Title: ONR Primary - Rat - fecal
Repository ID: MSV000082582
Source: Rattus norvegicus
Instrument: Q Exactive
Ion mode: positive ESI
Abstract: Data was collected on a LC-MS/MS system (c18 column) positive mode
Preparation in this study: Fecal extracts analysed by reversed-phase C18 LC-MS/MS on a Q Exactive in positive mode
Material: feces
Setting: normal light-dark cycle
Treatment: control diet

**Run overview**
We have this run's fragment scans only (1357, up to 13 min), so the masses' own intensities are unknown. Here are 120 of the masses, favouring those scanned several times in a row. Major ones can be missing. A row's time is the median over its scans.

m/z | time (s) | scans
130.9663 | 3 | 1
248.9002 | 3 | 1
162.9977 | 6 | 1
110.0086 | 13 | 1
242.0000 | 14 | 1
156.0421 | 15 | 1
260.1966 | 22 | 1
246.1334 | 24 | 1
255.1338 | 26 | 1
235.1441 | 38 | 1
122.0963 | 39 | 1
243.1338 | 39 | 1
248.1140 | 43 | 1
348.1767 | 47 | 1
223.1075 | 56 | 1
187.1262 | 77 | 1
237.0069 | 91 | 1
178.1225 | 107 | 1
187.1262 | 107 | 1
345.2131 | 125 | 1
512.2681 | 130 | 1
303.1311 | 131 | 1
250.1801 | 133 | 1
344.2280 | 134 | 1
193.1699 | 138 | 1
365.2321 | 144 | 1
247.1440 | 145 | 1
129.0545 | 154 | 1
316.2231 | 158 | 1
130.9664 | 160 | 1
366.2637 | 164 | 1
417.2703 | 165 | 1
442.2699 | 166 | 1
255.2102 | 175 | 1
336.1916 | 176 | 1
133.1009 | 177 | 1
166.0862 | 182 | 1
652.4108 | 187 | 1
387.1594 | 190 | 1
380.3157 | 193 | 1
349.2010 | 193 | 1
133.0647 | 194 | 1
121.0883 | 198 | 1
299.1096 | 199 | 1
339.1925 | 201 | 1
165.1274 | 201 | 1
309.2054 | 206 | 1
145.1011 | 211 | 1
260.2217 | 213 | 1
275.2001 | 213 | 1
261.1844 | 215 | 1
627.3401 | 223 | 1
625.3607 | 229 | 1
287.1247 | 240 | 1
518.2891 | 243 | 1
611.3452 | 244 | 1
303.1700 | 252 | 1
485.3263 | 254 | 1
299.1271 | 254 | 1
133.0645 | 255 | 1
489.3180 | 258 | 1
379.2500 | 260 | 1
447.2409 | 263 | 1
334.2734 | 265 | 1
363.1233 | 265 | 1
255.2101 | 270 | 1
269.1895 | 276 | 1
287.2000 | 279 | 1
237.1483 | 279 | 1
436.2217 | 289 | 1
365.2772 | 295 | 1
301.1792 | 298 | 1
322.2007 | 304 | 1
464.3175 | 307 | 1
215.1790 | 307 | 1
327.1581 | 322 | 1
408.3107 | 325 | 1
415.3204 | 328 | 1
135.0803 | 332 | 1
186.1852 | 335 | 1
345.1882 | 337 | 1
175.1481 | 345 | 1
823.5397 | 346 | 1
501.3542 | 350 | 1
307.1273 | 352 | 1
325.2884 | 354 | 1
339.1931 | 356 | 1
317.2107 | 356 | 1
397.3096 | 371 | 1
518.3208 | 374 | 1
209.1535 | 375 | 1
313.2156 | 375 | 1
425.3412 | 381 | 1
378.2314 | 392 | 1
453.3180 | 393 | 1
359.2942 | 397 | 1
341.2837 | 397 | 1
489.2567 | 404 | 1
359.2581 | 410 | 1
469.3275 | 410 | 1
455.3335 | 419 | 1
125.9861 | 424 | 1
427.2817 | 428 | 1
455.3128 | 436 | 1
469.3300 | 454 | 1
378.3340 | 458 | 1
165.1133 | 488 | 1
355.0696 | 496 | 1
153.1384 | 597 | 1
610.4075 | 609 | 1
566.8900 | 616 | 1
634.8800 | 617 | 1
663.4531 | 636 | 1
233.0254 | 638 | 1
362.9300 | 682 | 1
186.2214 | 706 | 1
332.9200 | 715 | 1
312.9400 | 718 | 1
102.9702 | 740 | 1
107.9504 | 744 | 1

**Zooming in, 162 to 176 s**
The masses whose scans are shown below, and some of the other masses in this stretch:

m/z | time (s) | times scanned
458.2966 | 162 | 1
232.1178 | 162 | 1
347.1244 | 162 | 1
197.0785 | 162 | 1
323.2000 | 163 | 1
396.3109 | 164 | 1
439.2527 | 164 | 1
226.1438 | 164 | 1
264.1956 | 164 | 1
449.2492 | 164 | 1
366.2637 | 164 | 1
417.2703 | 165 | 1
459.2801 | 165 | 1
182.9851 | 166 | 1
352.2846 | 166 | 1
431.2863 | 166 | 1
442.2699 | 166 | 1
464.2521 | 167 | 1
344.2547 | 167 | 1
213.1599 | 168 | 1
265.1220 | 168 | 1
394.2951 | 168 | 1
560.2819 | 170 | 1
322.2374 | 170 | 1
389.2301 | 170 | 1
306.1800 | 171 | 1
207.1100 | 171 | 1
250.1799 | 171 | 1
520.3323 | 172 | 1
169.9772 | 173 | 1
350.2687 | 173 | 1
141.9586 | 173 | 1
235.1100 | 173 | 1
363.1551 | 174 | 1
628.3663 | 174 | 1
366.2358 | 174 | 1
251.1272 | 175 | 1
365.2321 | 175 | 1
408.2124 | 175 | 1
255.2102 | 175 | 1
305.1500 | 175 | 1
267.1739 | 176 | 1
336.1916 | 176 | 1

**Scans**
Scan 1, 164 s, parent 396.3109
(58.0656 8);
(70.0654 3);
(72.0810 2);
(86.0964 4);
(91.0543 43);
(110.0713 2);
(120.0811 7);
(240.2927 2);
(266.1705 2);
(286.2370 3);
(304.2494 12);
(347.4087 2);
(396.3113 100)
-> Tentative composition C23H42NO4+. Estimated probability 0.79.
Peaks: 58.0656: C3H8N+; 70.0654: C4H8N+; 72.0810: C4H10N+; 86.0964: C5H12N+; 91.0543: C7H7+; 120.0811: C8H10N+; 286.2370: C16H32NO3+ (loss of C7H10O); 304.2494: C16H34NO4+ (loss of C7H8); 396.3113: C23H42NO4+ precursor

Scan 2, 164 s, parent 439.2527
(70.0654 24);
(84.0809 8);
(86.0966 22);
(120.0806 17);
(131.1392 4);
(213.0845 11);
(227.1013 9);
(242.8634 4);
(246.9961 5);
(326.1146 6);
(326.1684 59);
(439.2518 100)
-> Likely formula C19H36N4O6 ([M+Na]+, ion C19H36N4NaO6+). Estimated probability 0.82.
Peaks: 70.0654: C4H8N+; 84.0809: C5H10N+; 86.0966: C5H12N+; 120.0806: C8H10N+; 213.0845: C7H14N2NaO4+; 227.1013: C8H16N2NaO4+; 326.1684: C13H25N3NaO5+ (loss of C6H11NO); 439.2518: C19H36N4NaO6+ precursor

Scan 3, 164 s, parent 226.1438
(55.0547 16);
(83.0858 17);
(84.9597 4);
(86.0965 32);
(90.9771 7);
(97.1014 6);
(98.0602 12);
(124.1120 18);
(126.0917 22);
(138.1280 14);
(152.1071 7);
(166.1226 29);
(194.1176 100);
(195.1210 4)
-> Likely formula C12H19NO3 ([M+H]+, ion C12H20NO3+). Estimated probability 0.88.
Peaks: 55.0547: C4H7+ (loss of C8H13NO3); 83.0858: C6H11+ (loss of C6H9NO3); 86.0965: C5H12N+ (loss of C7H8O3); 97.1014: C7H13+ (loss of C5H7NO3); 98.0602: C5H8NO+ (loss of C7H12O2); 124.1120: C8H14N+ (loss of C4H6O3); 126.0917: C7H12NO+ (loss of C5H8O2); 138.1280: C9H16N+ (loss of C3H4O3); 152.1071: C9H14NO+ (loss of C3H6O2); 166.1226: C10H16NO+ (loss of C2H4O2); 194.1176: C11H16NO2+ (loss of CH4O)

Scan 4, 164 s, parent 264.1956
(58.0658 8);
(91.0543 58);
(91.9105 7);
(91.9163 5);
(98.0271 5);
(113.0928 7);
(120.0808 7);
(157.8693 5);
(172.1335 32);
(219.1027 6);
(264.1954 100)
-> Likely formula C16H25NO2 ([M+H]+, ion C16H26NO2+). Estimated probability 0.80.
Peaks: 58.0658: C3H8N+; 91.0543: C7H7+ (loss of C9H19NO2); 120.0808: C8H10N+ (loss of C8H16O2); 172.1335: C9H18NO2+ (loss of C7H8); 264.1954: C16H26NO2+ precursor

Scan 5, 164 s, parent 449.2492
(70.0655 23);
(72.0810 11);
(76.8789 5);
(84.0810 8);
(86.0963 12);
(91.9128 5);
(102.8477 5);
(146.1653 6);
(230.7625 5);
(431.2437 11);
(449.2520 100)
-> Low-mass fragments fit 146.1653 C7H20N3+, 86.0963 C5H12N+, 84.0810 C5H10N+, 72.0810 C4H10N+, 70.0655 C4H8N+.

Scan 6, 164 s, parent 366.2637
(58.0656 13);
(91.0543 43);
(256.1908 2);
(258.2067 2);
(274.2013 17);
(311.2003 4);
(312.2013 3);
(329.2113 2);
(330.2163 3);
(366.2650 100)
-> Tentative composition C21H36NO4+. Estimated probability 0.89.
Peaks: 58.0656: C3H8N+; 91.0543: C7H7+; 256.1908: C14H26NO3+ (loss of C7H10O); 258.2067: C14H28NO3+ (loss of C7H8O); 274.2013: C14H28NO4+ (loss of C7H8); 366.2650: C21H36NO4+ precursor

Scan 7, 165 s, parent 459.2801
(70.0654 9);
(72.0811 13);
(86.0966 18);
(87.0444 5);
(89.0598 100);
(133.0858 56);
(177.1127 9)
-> Low-mass fragments fit 133.0858 C6H13O3+, 89.0598 C4H9O2+, 87.0444 C4H7O2+, 86.0966 C5H12N+, 72.0811 C4H10N+, 70.0654 C4H8N+.

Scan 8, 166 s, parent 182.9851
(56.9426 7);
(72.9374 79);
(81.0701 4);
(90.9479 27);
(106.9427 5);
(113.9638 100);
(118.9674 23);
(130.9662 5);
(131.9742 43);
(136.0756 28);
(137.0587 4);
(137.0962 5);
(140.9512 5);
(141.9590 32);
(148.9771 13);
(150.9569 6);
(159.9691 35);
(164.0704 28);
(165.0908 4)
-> Likely inorganic or metal-containing ion. Estimated probability 0.80.

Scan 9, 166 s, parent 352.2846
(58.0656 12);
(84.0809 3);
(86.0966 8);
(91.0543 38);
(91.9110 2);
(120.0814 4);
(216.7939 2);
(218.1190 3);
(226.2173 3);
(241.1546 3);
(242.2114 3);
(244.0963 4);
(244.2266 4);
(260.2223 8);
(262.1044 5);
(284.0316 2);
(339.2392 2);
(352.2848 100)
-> The ion is C21H38NO3+. Estimated probability 0.99. Class: Benzene and substituted derivatives.
Peaks: 58.0656: C3H8N+; 84.0809: C5H10N+; 86.0966: C5H12N+; 91.0543: C7H7+; 120.0814: C8H10N+; 226.2173: C14H28NO+ (loss of C7H10O2); 242.2114: C14H28NO2+ (loss of C7H10O); 244.2266: C14H30NO2+ (loss of C7H8O); 260.2223: C14H30NO3+ (loss of C7H8); 352.2848: C21H38NO3+ precursor

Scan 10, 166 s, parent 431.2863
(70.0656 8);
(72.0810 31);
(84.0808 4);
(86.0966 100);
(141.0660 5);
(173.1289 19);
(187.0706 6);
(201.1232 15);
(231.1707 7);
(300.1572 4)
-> Likely formula C20H38N4O6 ([M+H]+, ion C20H39N4O6+). Estimated probability 0.97.
Peaks: 70.0656: C4H8N+; 72.0810: C4H10N+; 84.0808: C5H10N+; 86.0966: C5H12N+; 141.0660: C6H9N2O2+; 173.1289: C8H17N2O2+; 187.0706: C7H11N2O4+; 201.1232: C9H17N2O3+; 231.1707: C11H23N2O3+

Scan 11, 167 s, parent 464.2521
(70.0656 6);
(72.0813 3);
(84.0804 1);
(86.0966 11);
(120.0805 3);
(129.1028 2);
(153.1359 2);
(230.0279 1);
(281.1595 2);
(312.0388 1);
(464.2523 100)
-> Likely formula C25H35N3O4 ([M+Na]+, ion C25H35N3NaO4+). This ion alone may not settle the call. Estimated probability 0.88.
Peaks: 70.0656: C4H8N+; 72.0813: C4H10N+; 84.0804: C5H10N+; 86.0966: C5H12N+; 120.0805: C8H10N+; 129.1028: C6H13N2O+; 153.1359: C7H18N2Na+; 464.2523: C25H35N3NaO4+ precursor

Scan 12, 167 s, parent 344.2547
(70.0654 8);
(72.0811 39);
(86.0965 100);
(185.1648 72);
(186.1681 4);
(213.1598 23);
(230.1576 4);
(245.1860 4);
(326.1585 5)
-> Likely formula C17H33N3O4 ([M+H]+, ion C17H34N3O4+). Estimated probability 0.99. Class: Polypeptides.
Candidates for C17H33N3O4 [M+H]+, with the chance of each: Val-Ile-Ile, CCC(C)C(NC(=O)C(NC(=O)C(N)C(C)C)C(C)CC)C(=O)O 6%; Val-Ile-Leu, CCC(C)C(NC(=O)C(N)C(C)C)C(=O)NC(CC(C)C)C(=O)O 4%; Val-Leu-Ile, CCC(C)C(NC(=O)C(CC(C)C)NC(=O)C(N)C(C)C)C(=O)O 3%; none of these 87%
Peaks: 70.0654: C4H8N+; 72.0811: C4H10N+; 86.0965: C5H12N+; 185.1648: C10H21N2O+ (loss of C7H13NO3); 213.1598: C11H21N2O2+ (loss of C6H13NO2); 245.1860: C12H25N2O3+ (loss of C5H9NO)

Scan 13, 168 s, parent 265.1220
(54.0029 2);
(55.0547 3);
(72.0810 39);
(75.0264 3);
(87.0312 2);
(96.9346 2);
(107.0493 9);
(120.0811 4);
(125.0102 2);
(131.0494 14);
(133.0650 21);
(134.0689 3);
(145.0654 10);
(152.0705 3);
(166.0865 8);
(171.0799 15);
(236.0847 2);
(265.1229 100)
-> The ion is C18H17O2+. A better scan would help confirm this. Estimated probability 0.98.
Peaks: 55.0547: C4H7+; 107.0493: C7H7O+ (loss of C11H10O); 131.0494: C9H7O+ (loss of C9H10O); 133.0650: C9H9O+ (loss of C9H8O); 145.0654: C10H9O+ (loss of C8H8O); 171.0799: C12H11O+ (loss of C6H6O); 265.1229: C18H17O2+ precursor

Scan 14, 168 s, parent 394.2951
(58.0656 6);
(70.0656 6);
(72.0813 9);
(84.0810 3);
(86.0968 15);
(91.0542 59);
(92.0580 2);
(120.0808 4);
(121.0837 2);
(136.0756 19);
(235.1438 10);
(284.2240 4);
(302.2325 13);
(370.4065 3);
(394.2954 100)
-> Tentative composition C23H40NO4+. Estimated probability 0.74.
Peaks: 58.0656: C3H8N+; 70.0656: C4H8N+; 72.0813: C4H10N+; 84.0810: C5H10N+; 86.0968: C5H12N+; 91.0542: C7H7+; 120.0808: C8H10N+; 136.0756: C8H10NO+; 302.2325: C16H32NO4+ (loss of C7H8); 394.2954: C23H40NO4+ precursor

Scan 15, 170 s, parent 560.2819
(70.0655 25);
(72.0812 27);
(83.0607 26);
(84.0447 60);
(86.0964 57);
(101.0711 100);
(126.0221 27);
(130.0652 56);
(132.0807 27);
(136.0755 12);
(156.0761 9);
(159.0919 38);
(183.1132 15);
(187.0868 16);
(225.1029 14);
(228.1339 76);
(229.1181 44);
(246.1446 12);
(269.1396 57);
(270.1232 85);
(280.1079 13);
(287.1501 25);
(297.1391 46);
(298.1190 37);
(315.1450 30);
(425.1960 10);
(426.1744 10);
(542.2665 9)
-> Likely formula C26H37N7O7 ([M+H]+, ion C26H38N7O7+). Estimated probability 0.99. Class: Polypeptides.
Candidates for C26H37N7O7 [M+H]+, with the chance of each: CC(C)C(NC(=O)C(CCC(N)=O)NC(=O)C(Cc1c[nH]c2ccccc12)NC(=O)C(N)CCC(N)=O)C(=O)O (in silico) 18%; none of these 82%
Peaks: 70.0655: C4H8N+; 72.0812: C4H10N+; 83.0607: C4H7N2+; 84.0447: C4H6NO+; 86.0964: C5H12N+; 101.0711: C4H9N2O+; 130.0652: C9H8N+; 132.0807: C9H10N+; 136.0755: C8H10NO+; 156.0761: C6H10N3O2+; 159.0919: C10H11N2+; 183.1132: C9H15N2O2+; 187.0868: C11H11N2O+; 225.1029: C14H13N2O+; 228.1339: C10H18N3O3+; 229.1181: C10H17N2O4+; 246.1446: C10H20N3O4+; 270.1232: C15H16N3O2+; 280.1079: C16H14N3O2+; 297.1391: C21H17N2+; 298.1190: C16H16N3O3+; 426.1744: C16H24N7O7+ (loss of C10H14)

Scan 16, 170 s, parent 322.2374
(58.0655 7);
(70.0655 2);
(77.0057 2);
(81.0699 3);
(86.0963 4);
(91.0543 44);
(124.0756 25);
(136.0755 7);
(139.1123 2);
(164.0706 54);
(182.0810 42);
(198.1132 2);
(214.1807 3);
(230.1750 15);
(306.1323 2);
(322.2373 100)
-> Likely formula C19H32NO3 ([M]+, ion C19H32NO3+). Estimated probability 0.73.
Candidates for C19H32NO3 [M]+, with the chance of each: C[N+](C)(CCCCCCCCC(O)C(=O)O)Cc1ccccc1 (in silico) 20%; none of these 80%
Peaks: 58.0655: C3H8N+; 70.0655: C4H8N+; 81.0699: C6H9+; 86.0963: C5H12N+; 91.0543: C7H7+; 124.0756: C7H10NO+ (loss of C12H22O2); 136.0755: C8H10NO+ (loss of C11H22O2); 139.1123: C9H15O+ (loss of C10H17NO2); 164.0706: C9H10NO2+ (loss of C10H22O); 182.0810: C9H12NO3+ (loss of C10H20); 198.1132: C10H16NO3+ (loss of C9H16); 214.1807: C12H24NO2+ (loss of C7H8O); 230.1750: C12H24NO3+ (loss of C7H8); 322.2373: C19H32NO3+ precursor

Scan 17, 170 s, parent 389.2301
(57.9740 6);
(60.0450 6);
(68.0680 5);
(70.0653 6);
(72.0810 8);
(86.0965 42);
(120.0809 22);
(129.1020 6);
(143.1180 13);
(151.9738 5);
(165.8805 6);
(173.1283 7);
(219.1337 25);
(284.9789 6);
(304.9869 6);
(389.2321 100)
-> Low-mass fragments fit 143.1180 C7H15N2O+, 120.0809 C8H10N+, 86.0965 C5H12N+, 72.0810 C4H10N+, 70.0653 C4H8N+, 60.0450 C2H6NO+.

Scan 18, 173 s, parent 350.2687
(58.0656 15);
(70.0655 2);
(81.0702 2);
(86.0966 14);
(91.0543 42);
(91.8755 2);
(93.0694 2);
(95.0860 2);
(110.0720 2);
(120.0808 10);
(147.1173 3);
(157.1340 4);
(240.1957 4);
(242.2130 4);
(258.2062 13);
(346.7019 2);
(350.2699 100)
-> Likely formula C21H36NO3 ([M]+, ion C21H36NO3+). Estimated probability 0.74.
Candidates for C21H36NO3 [M]+, with the chance of each: C[N+](C)(CCCCCCCCCCC(O)C(=O)O)Cc1ccccc1 (in silico) 19%; none of these 81%
Peaks: 58.0656: C3H8N+; 70.0655: C4H8N+; 81.0702: C6H9+; 86.0966: C5H12N+; 91.0543: C7H7+; 93.0694: C7H9+; 95.0860: C7H11+; 120.0808: C8H10N+; 147.1173: C11H15+; 240.1957: C14H26NO2+ (loss of C7H10O); 258.2062: C14H28NO3+ (loss of C7H8); 350.2699: C21H36NO3+ precursor

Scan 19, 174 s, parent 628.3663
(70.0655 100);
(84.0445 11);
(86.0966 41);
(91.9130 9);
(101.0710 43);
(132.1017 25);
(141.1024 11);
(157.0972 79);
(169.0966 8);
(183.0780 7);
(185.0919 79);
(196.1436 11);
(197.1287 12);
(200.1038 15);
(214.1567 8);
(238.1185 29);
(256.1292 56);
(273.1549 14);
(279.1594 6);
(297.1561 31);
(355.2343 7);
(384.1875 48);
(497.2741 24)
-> Likely formula C28H49N7O9 ([M+H]+, ion C28H50N7O9+). Estimated probability 0.95.
Peaks: 70.0655: C4H8N+; 84.0445: C4H6NO+; 86.0966: C5H12N+; 101.0710: C4H9N2O+; 132.1017: C6H14NO2+; 141.1024: C7H13N2O+; 157.0972: C7H13N2O2+; 169.0966: C8H13N2O2+; 185.0919: C8H13N2O3+; 197.1287: C10H17N2O2+; 200.1038: C8H14N3O3+; 238.1185: C11H16N3O3+; 256.1292: C11H18N3O4+; 279.1594: C16H23O4+; 297.1561: C13H21N4O4+; 384.1875: C16H26N5O6+

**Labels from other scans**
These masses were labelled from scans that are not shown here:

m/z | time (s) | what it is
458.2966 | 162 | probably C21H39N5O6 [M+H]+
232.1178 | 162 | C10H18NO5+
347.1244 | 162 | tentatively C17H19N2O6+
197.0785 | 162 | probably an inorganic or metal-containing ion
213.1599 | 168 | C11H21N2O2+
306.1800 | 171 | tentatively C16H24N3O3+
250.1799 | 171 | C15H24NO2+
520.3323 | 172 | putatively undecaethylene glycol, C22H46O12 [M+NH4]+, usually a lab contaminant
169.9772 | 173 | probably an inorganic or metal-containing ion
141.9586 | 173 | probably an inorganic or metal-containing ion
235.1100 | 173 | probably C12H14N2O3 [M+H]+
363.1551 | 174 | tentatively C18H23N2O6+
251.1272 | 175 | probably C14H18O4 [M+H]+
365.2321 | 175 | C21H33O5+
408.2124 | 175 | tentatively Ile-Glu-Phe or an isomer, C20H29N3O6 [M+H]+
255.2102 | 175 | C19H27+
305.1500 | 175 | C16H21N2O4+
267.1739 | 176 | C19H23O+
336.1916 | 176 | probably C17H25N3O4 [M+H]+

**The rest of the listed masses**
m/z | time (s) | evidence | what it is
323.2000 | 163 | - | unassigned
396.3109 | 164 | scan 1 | tentatively C23H42NO4+
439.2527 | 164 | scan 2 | probably C19H36N4O6 [M+Na]+
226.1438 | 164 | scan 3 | probably C12H19NO3 [M+H]+
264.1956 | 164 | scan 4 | probably C16H25NO2 [M+H]+
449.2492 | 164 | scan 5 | unassigned
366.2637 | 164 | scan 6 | tentatively C21H36NO4+
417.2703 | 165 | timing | probably [M+H]+ of the molecule that gives 439.2527 (C19H36N4O6)
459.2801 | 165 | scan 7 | unassigned
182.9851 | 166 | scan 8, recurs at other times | probably an inorganic or metal-containing ion (perhaps background, or a peak's tail)
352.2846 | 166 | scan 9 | C21H38NO3+
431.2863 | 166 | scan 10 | probably C20H38N4O6 [M+H]+
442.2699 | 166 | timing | probably [M+H]+ of the molecule that gives 464.2521 (C25H35N3O4)
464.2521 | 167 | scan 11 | probably C25H35N3O4 [M+Na]+
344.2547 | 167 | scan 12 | probably C17H33N3O4 [M+H]+
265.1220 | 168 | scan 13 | probably C18H17O2+
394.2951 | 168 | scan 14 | tentatively C23H40NO4+
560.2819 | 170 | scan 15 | probably C26H37N7O7 [M+H]+
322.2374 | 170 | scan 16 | probably C19H32NO3 [M]+
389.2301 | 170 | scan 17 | unassigned
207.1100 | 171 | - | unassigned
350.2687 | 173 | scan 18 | probably C21H36NO3 [M]+
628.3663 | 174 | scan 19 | probably C28H49N7O9 [M+H]+
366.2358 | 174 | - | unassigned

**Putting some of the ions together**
- At 164 s, 2 masses probably come from one molecule, C19H36N4O6: 439.2527 [M+Na]+ and 417.2703 [M+H]+.
- At 167 s, 2 masses probably come from one molecule, C25H35N3O4: 464.2521 [M+Na]+ and 442.2699 [M+H]+.